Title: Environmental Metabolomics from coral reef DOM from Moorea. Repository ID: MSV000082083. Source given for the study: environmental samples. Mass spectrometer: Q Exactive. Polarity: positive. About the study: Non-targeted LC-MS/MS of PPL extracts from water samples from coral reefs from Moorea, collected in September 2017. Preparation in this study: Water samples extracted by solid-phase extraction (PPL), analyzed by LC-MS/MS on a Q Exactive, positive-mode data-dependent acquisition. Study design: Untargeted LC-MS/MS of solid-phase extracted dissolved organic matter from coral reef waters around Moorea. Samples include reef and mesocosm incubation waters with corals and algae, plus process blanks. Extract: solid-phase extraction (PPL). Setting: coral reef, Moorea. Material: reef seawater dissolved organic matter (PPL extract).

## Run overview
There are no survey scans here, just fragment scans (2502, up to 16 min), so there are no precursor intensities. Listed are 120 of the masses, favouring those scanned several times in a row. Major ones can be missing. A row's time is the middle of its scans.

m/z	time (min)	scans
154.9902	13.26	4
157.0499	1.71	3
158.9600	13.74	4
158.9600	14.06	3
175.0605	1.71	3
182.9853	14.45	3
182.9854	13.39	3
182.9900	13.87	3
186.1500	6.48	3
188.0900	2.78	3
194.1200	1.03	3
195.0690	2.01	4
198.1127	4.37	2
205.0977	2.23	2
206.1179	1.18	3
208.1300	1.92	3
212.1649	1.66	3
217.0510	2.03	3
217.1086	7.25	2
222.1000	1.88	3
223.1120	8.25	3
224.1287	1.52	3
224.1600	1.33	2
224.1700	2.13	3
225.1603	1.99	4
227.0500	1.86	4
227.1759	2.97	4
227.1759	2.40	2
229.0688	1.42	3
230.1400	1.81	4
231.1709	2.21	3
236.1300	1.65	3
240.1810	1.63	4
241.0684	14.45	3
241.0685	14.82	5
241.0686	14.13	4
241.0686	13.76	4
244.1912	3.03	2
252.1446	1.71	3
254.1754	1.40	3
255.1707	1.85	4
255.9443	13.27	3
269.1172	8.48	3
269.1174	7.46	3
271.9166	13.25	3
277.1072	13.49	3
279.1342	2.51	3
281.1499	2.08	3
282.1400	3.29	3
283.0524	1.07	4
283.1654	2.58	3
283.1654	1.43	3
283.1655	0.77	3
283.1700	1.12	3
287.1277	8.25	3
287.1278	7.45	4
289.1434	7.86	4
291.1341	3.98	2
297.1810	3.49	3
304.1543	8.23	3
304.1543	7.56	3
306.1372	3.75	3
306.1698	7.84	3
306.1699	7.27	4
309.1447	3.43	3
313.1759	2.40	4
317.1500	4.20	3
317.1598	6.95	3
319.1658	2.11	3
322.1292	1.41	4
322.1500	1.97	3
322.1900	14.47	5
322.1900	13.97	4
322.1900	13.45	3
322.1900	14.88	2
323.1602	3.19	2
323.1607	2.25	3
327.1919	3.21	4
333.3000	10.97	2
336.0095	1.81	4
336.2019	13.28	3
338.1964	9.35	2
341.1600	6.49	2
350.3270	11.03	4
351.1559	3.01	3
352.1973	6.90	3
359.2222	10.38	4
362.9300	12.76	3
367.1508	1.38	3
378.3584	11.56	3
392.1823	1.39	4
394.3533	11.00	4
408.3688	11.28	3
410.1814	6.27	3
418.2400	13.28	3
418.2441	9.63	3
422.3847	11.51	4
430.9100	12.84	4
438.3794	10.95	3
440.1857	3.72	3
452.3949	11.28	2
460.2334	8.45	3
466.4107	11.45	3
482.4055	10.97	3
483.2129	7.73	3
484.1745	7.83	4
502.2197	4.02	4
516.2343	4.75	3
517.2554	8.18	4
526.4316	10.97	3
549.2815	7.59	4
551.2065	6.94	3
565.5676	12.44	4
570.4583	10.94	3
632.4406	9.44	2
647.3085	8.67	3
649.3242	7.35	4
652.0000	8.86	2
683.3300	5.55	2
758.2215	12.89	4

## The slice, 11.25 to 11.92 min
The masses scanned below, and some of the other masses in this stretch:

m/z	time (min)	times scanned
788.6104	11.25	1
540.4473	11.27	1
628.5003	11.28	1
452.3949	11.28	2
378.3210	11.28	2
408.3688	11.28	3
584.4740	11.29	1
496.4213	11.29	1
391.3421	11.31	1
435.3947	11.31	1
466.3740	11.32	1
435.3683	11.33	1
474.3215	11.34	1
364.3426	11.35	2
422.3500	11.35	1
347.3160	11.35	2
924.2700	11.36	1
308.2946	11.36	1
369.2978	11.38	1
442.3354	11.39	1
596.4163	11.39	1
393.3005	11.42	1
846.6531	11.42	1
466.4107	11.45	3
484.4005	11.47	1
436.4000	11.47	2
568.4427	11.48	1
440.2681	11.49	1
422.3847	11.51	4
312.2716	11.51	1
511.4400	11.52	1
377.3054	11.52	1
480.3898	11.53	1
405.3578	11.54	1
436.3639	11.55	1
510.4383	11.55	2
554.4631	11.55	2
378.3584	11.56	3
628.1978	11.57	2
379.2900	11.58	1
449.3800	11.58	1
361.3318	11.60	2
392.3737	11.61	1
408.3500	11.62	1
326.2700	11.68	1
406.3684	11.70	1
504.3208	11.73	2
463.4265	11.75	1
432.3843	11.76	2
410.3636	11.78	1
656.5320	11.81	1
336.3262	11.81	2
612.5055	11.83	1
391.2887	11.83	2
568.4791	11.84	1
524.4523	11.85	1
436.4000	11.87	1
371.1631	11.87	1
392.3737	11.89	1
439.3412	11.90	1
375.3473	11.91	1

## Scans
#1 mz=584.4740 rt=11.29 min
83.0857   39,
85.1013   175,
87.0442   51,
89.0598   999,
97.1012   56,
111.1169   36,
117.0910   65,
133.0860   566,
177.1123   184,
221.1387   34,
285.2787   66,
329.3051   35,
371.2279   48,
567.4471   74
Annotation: Tentatively CCCCCCCCCCCCCCOCCOCCOCCOCCOCCOCCOCCOCCO or a related isomer (C30H62O9, [M+NH4]+). (p = 0.65) Likely class: Organooxygen compounds.

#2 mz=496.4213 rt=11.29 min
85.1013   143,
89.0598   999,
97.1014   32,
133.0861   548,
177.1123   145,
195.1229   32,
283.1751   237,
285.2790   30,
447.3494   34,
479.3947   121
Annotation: Neutral losses: NH3 to 479.3947. Ion C26H58NO7+, likely [M+NH4]+ of C26H54O7; structure open. (p = 0.89)

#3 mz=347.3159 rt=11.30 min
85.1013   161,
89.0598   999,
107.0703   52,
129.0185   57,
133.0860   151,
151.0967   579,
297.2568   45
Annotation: [M+H]+ of C20H42O4; probably 2-[2-(2-tetradecoxyethoxy)ethoxy]ethanol, CCCCCCCCCCCCCCOCCOCCOCCO or a near isomer. (p = 0.72)

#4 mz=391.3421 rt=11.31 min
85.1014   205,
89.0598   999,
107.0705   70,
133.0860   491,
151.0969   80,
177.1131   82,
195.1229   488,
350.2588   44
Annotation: Ion formula C22H47O5+; adduct and structure open. (p = 1.00) Likely class: Organooxygen compounds.

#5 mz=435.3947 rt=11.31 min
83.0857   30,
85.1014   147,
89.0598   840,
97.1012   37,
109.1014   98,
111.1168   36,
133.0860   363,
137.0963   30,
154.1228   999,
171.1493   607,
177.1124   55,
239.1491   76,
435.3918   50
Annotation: Ion C27H51N2O2+, likely [M+H]+ of C27H50N2O2; structure open. (p = 0.77)

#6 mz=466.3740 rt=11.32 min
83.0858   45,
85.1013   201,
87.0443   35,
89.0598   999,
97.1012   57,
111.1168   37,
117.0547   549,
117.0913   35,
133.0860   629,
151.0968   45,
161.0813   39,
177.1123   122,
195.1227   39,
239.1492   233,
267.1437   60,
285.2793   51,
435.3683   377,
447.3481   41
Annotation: Ion C24H52NO7+, likely [M+NH4]+ of C24H48O7; structure open. (p = 0.88). Likely class: Carboxylic acids and derivatives.
Candidates for C24H48O7 [M+NH4]+, with the chance of each: CCCCCCCCCCCCCOCCOCCOCCOCCOCC(=O)OC, p=13%; other, p=87%

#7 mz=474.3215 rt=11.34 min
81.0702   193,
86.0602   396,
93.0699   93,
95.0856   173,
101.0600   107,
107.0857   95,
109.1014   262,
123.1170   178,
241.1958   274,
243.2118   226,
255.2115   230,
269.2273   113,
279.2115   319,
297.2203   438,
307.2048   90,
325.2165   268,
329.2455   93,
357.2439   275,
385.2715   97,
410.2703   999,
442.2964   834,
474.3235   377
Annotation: Neutral losses: CH4O to 442.2964. Best ion formula, uncertain: C28H44NO5+. (p = 0.51)

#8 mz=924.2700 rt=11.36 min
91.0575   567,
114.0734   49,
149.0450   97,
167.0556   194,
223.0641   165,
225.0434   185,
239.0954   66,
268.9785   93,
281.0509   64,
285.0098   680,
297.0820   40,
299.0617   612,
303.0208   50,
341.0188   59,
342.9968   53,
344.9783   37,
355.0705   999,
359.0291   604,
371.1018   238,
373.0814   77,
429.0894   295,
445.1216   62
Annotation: Likely siloxane background ion. (p = 0.95)

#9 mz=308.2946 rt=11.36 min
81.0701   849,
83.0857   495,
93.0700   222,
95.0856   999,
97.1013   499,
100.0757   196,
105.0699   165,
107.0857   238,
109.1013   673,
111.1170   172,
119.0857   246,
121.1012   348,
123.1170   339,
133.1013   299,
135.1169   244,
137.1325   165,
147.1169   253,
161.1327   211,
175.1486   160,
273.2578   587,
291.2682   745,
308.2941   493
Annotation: Ion formula C20H38NO+; adduct and structure open. (p = 1.00)

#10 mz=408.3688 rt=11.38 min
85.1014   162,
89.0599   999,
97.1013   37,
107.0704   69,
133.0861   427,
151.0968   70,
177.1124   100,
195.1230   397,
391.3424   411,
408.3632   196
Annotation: Neutral losses: NH3 to 391.3424. Tentatively 2-[2-[2-(2-tetradecoxyethoxy)ethoxy]ethoxy]ethanol, CCCCCCCCCCCCCCOCCOCCOCCOCCO or a related isomer (C22H46O5, [M+NH4]+). (p = 0.69)

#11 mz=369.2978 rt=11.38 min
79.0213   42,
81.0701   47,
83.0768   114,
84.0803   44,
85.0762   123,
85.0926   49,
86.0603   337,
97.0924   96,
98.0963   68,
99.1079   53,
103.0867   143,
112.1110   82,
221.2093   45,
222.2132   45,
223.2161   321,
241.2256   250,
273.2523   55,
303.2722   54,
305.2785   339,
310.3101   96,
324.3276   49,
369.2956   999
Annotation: Appears at about the same time as scan 3, and together they fit one molecule, C20H42O4, as [M+H]+ there and [M+Na]+ here. Going by this scan only: Small ions: 103.0867 C4H11N2O+, 98.0963 C6H12N+, 86.0603 C4H8NO+, 85.0762 C4H9N2+, 81.0701 C6H9+. Formula: undetermined. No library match.

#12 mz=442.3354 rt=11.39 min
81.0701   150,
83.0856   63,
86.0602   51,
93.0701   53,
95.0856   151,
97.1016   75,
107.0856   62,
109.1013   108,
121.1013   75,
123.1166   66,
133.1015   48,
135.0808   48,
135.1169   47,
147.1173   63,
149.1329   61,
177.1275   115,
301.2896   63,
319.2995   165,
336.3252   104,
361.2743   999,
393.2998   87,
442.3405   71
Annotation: Small ions: 121.1013 C9H13+, 109.1013 C8H13+, 97.1016 C7H13+, 95.0856 C7H11+, 81.0701 C6H9+. Tentative formulas, best first: C25H48NO3S+, score 0.67. Top candidate: [M+H]+ of C25H47NO3S. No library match.

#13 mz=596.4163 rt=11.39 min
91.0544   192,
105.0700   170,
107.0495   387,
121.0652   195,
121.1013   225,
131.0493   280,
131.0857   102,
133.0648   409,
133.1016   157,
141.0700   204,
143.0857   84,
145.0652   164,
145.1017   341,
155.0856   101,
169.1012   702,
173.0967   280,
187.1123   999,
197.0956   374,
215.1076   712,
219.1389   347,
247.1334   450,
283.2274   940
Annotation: Ion C33H58NO8+, likely [M+NH4]+ of C33H54O8; structure open. (p = 0.98)

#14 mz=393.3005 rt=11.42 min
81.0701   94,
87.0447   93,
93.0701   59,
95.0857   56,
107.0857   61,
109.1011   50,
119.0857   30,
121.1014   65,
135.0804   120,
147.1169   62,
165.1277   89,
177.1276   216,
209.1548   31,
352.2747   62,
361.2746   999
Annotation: Ion formula C24H41O4+; adduct and structure open. (p = 0.99)

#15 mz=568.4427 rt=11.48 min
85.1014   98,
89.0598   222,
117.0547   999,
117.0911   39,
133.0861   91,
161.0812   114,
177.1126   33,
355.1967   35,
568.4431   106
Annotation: Ion C29H62NO9+, likely [M+NH4]+ of C29H58O9; structure open. (p = 0.99).
Candidates for C29H58O9 [M+NH4]+, with the chance of each: CCCCCCCCCCCCCCOCCOCCOCCOCCOCCOCCOCC(=O)OC (in silico), p=21%; other, p=79%

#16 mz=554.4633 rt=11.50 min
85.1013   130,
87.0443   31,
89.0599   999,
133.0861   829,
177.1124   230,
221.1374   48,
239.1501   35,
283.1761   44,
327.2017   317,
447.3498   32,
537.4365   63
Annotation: Level 3: related to the [M+NH4]+ ion of Polidocanol, CCCCCCCCCCCCOCCOCCOCCOCCOCCOCCOCCOCCOCCO, with -CH2O2 (-46.0055 Da). Formula C29H60O8, [M+NH4]+. Treat the relationship as a lead only.

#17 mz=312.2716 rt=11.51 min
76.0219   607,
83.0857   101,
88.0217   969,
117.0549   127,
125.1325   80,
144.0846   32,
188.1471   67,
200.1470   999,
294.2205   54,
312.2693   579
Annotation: Small ions: 125.1325 C9H17+, 83.0857 C6H11+. Tentative formulas, best first: C19H38NS+, score 0.53. Top candidate: [M+H]+ of C19H37NS. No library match.

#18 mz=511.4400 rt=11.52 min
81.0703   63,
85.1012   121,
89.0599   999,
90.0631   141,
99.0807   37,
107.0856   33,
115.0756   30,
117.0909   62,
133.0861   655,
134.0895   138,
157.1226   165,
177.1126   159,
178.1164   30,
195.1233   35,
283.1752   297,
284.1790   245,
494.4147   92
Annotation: Best ion formula, uncertain: C27H60NO7+. The selected precursor is its M+1 isotope peak. (p = 0.68)

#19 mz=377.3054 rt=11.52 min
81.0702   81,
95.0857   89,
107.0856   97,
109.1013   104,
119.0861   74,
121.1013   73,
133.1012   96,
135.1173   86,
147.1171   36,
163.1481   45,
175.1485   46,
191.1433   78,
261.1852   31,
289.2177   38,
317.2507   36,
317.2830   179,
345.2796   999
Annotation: Ion formula C24H41O3+; adduct and structure open. (p = 0.99)

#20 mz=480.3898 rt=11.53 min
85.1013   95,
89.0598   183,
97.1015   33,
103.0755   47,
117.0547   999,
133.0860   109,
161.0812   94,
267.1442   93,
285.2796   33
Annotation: Ion C25H54NO7+, likely [M+NH4]+ of C25H50O7; structure open. (p = 0.99).
Candidates for C25H50O7 [M+NH4]+, with the chance of each: CCCCCCCCCCCCCCOCCOCCOCCOCCOCC(=O)OC (in silico), p=22%; other, p=78%

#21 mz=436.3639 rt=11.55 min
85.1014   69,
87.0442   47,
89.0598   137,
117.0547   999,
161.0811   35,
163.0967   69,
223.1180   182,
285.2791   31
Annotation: Ion C23H50NO6+, likely [M+NH4]+ of C23H46O6; structure open. (p = 0.99).
Candidates for C23H46O6 [M+NH4]+, with the chance of each: CCCCCCCCCCCCCCOCCOCCOCCOCC(=O)OC (in silico), p=20%; other, p=80%

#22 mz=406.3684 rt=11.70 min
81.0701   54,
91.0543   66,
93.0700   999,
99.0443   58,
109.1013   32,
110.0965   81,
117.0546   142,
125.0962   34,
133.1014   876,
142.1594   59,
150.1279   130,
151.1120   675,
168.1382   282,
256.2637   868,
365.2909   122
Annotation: Ion formula C26H48NO2+; adduct and structure open. (p = 0.96)

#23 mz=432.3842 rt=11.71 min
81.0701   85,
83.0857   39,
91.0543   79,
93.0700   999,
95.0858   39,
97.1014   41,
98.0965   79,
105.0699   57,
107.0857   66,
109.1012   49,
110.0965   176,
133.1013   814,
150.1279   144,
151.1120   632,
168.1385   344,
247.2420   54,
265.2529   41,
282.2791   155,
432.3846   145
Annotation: Ion C28H50NO2+, likely [M+H]+ of C28H49NO2; structure open. (p = 0.77)

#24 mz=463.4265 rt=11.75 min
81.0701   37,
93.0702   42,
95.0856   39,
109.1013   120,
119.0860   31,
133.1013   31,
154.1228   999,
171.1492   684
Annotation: Ion formula C29H55N2O2+; adduct and structure open. (p = 0.99)

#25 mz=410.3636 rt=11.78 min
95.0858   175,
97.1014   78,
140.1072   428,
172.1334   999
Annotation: Ion C25H48NO3+, likely [M+H]+ of C25H47NO3; structure open. (p = 0.92)

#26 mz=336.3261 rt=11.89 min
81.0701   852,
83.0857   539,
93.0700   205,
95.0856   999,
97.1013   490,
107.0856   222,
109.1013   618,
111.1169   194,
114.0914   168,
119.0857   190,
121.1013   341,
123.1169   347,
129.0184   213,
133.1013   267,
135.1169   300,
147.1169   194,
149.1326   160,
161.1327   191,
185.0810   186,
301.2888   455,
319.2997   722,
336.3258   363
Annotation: Ion formula C22H42NO+; adduct and structure open. (p = 0.99)

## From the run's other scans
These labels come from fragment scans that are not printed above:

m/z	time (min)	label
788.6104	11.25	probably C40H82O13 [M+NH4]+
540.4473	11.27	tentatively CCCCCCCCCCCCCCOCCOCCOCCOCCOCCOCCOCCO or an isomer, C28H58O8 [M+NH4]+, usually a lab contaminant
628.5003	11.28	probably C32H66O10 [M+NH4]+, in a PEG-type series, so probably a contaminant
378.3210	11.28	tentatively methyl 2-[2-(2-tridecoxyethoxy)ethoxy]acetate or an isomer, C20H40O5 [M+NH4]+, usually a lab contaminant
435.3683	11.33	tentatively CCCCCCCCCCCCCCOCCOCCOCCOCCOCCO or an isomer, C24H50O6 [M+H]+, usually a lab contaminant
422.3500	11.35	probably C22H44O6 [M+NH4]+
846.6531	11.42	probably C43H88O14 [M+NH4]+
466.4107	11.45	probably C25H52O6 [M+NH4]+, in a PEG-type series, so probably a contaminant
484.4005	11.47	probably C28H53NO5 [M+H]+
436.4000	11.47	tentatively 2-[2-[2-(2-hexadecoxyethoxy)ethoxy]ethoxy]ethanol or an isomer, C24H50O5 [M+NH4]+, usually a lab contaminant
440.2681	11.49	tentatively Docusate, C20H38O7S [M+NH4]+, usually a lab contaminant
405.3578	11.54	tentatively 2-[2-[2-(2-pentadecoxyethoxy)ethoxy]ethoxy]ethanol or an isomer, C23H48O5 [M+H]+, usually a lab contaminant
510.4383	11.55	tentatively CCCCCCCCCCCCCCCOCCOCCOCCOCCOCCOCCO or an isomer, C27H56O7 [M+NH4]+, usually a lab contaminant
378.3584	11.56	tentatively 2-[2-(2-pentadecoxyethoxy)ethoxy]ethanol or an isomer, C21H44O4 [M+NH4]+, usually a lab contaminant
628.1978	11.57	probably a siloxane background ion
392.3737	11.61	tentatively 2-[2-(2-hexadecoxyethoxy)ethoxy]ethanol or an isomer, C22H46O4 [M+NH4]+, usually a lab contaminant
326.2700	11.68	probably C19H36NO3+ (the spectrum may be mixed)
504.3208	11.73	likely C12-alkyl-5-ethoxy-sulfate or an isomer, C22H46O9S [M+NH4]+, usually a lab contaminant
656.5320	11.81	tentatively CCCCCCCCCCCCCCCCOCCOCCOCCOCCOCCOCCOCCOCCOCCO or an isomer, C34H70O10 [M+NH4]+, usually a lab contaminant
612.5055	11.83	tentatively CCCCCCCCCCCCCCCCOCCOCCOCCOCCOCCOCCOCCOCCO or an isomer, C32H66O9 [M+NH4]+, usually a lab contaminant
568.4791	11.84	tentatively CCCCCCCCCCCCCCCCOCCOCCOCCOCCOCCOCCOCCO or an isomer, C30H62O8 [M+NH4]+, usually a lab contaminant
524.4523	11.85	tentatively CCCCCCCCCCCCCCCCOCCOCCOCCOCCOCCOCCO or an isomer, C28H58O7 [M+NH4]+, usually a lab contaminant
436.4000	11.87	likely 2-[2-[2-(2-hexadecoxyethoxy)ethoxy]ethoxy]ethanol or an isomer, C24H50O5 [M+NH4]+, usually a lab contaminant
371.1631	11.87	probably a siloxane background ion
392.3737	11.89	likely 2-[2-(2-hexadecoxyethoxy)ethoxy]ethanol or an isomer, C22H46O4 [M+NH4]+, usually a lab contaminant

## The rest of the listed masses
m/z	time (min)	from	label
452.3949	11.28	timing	probably [M+NH4]+ of the molecule that gives 435.3683 (tentatively CCCCCCCCCCCCCCOCCOCCOCCOCCOCCO or an isomer), usually a lab contaminant
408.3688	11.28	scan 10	tentatively 2-[2-[2-(2-tetradecoxyethoxy)ethoxy]ethoxy]ethanol or an isomer, C22H46O5 [M+NH4]+, usually a lab contaminant
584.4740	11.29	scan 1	tentatively CCCCCCCCCCCCCCOCCOCCOCCOCCOCCOCCOCCOCCO or an isomer, C30H62O9 [M+NH4]+, usually a lab contaminant
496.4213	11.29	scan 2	probably C26H54O7 [M+NH4]+, in a PEG-type series, so probably a contaminant
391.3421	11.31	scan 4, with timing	probably [M+H]+ of the molecule that gives 408.3688 (C22H46O5), usually a lab contaminant
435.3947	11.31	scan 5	probably C27H50N2O2 [M+H]+
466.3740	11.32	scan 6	probably C24H48O7 [M+NH4]+
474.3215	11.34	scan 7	tentatively C28H44NO5+
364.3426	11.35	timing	probably [M+NH4]+ of the molecule that gives 347.3160 (likely 2-[2-(2-tetradecoxyethoxy)ethoxy]ethanol or an isomer), usually a lab contaminant
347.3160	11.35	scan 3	likely 2-[2-(2-tetradecoxyethoxy)ethoxy]ethanol or an isomer, C20H42O4 [M+H]+, usually a lab contaminant
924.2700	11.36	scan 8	probably a siloxane background ion
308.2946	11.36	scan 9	C20H38NO+
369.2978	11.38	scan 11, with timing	probably [M+Na]+ of the molecule that gives 347.3160 (likely 2-[2-(2-tetradecoxyethoxy)ethoxy]ethanol or an isomer), usually a lab contaminant
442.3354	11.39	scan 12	not assigned
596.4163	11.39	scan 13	probably C33H54O8 [M+NH4]+
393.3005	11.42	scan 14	C24H41O4+
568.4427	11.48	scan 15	probably C29H58O9 [M+NH4]+
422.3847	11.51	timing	probably [M+NH4]+ of the molecule that gives 405.3578 (C23H48O5), usually a lab contaminant
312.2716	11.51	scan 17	not assigned
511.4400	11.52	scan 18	perhaps an isotope peak of C27H60NO7+
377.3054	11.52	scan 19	C24H41O3+
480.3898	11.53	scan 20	probably C25H50O7 [M+NH4]+
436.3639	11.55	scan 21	probably C23H46O6 [M+NH4]+
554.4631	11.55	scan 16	probably C29H60O8 [M+NH4]+, in a PEG-type series, so probably a contaminant
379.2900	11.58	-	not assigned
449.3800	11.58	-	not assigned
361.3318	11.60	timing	probably [M+H]+ of the molecule that gives 378.3584 (tentatively 2-[2-(2-pentadecoxyethoxy)ethoxy]ethanol or an isomer), usually a lab contaminant
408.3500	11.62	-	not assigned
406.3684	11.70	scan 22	C26H48NO2+
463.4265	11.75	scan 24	C29H55N2O2+
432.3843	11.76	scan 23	probably C28H49NO2 [M+H]+
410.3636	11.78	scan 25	probably C25H47NO3 [M+H]+
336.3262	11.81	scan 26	C22H42NO+
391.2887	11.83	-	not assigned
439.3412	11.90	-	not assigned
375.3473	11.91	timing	probably [M+H]+ of the molecule that gives 392.3737 (likely 2-[2-(2-hexadecoxyethoxy)ethoxy]ethanol or an isomer), usually a lab contaminant

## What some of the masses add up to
- At 11.28 min, 2 masses probably come from one molecule, tentatively 2-[2-[2-(2-tetradecoxyethoxy)ethoxy]ethoxy]ethanol or an isomer (C22H46O5), usually a lab contaminant: 408.3688 [M+NH4]+ and 391.3421 [M+H]+.
- At 11.33 min, 2 masses probably come from one molecule, tentatively CCCCCCCCCCCCCCOCCOCCOCCOCCOCCO or an isomer (C24H50O6), usually a lab contaminant: 435.3683 [M+H]+ and 452.3949 [M+NH4]+.
- At 11.35 min, 3 masses probably come from one molecule, likely 2-[2-(2-tetradecoxyethoxy)ethoxy]ethanol or an isomer (C20H42O4), usually a lab contaminant: 347.3160 [M+H]+, 369.2978 [M+Na]+ and 364.3426 [M+NH4]+.
- At 11.54 min, 2 masses probably come from one molecule, tentatively 2-[2-[2-(2-pentadecoxyethoxy)ethoxy]ethoxy]ethanol or an isomer (C23H48O5), usually a lab contaminant: 405.3578 [M+H]+ and 422.3847 [M+NH4]+.
- At 11.56 min, 2 masses probably come from one molecule, tentatively 2-[2-(2-pentadecoxyethoxy)ethoxy]ethanol or an isomer (C21H44O4), usually a lab contaminant: 378.3584 [M+NH4]+ and 361.3318 [M+H]+.
- At 11.89 min, 2 masses probably come from one molecule, likely 2-[2-(2-hexadecoxyethoxy)ethoxy]ethanol or an isomer (C22H46O4), usually a lab contaminant: 392.3737 [M+NH4]+ and 375.3473 [M+H]+.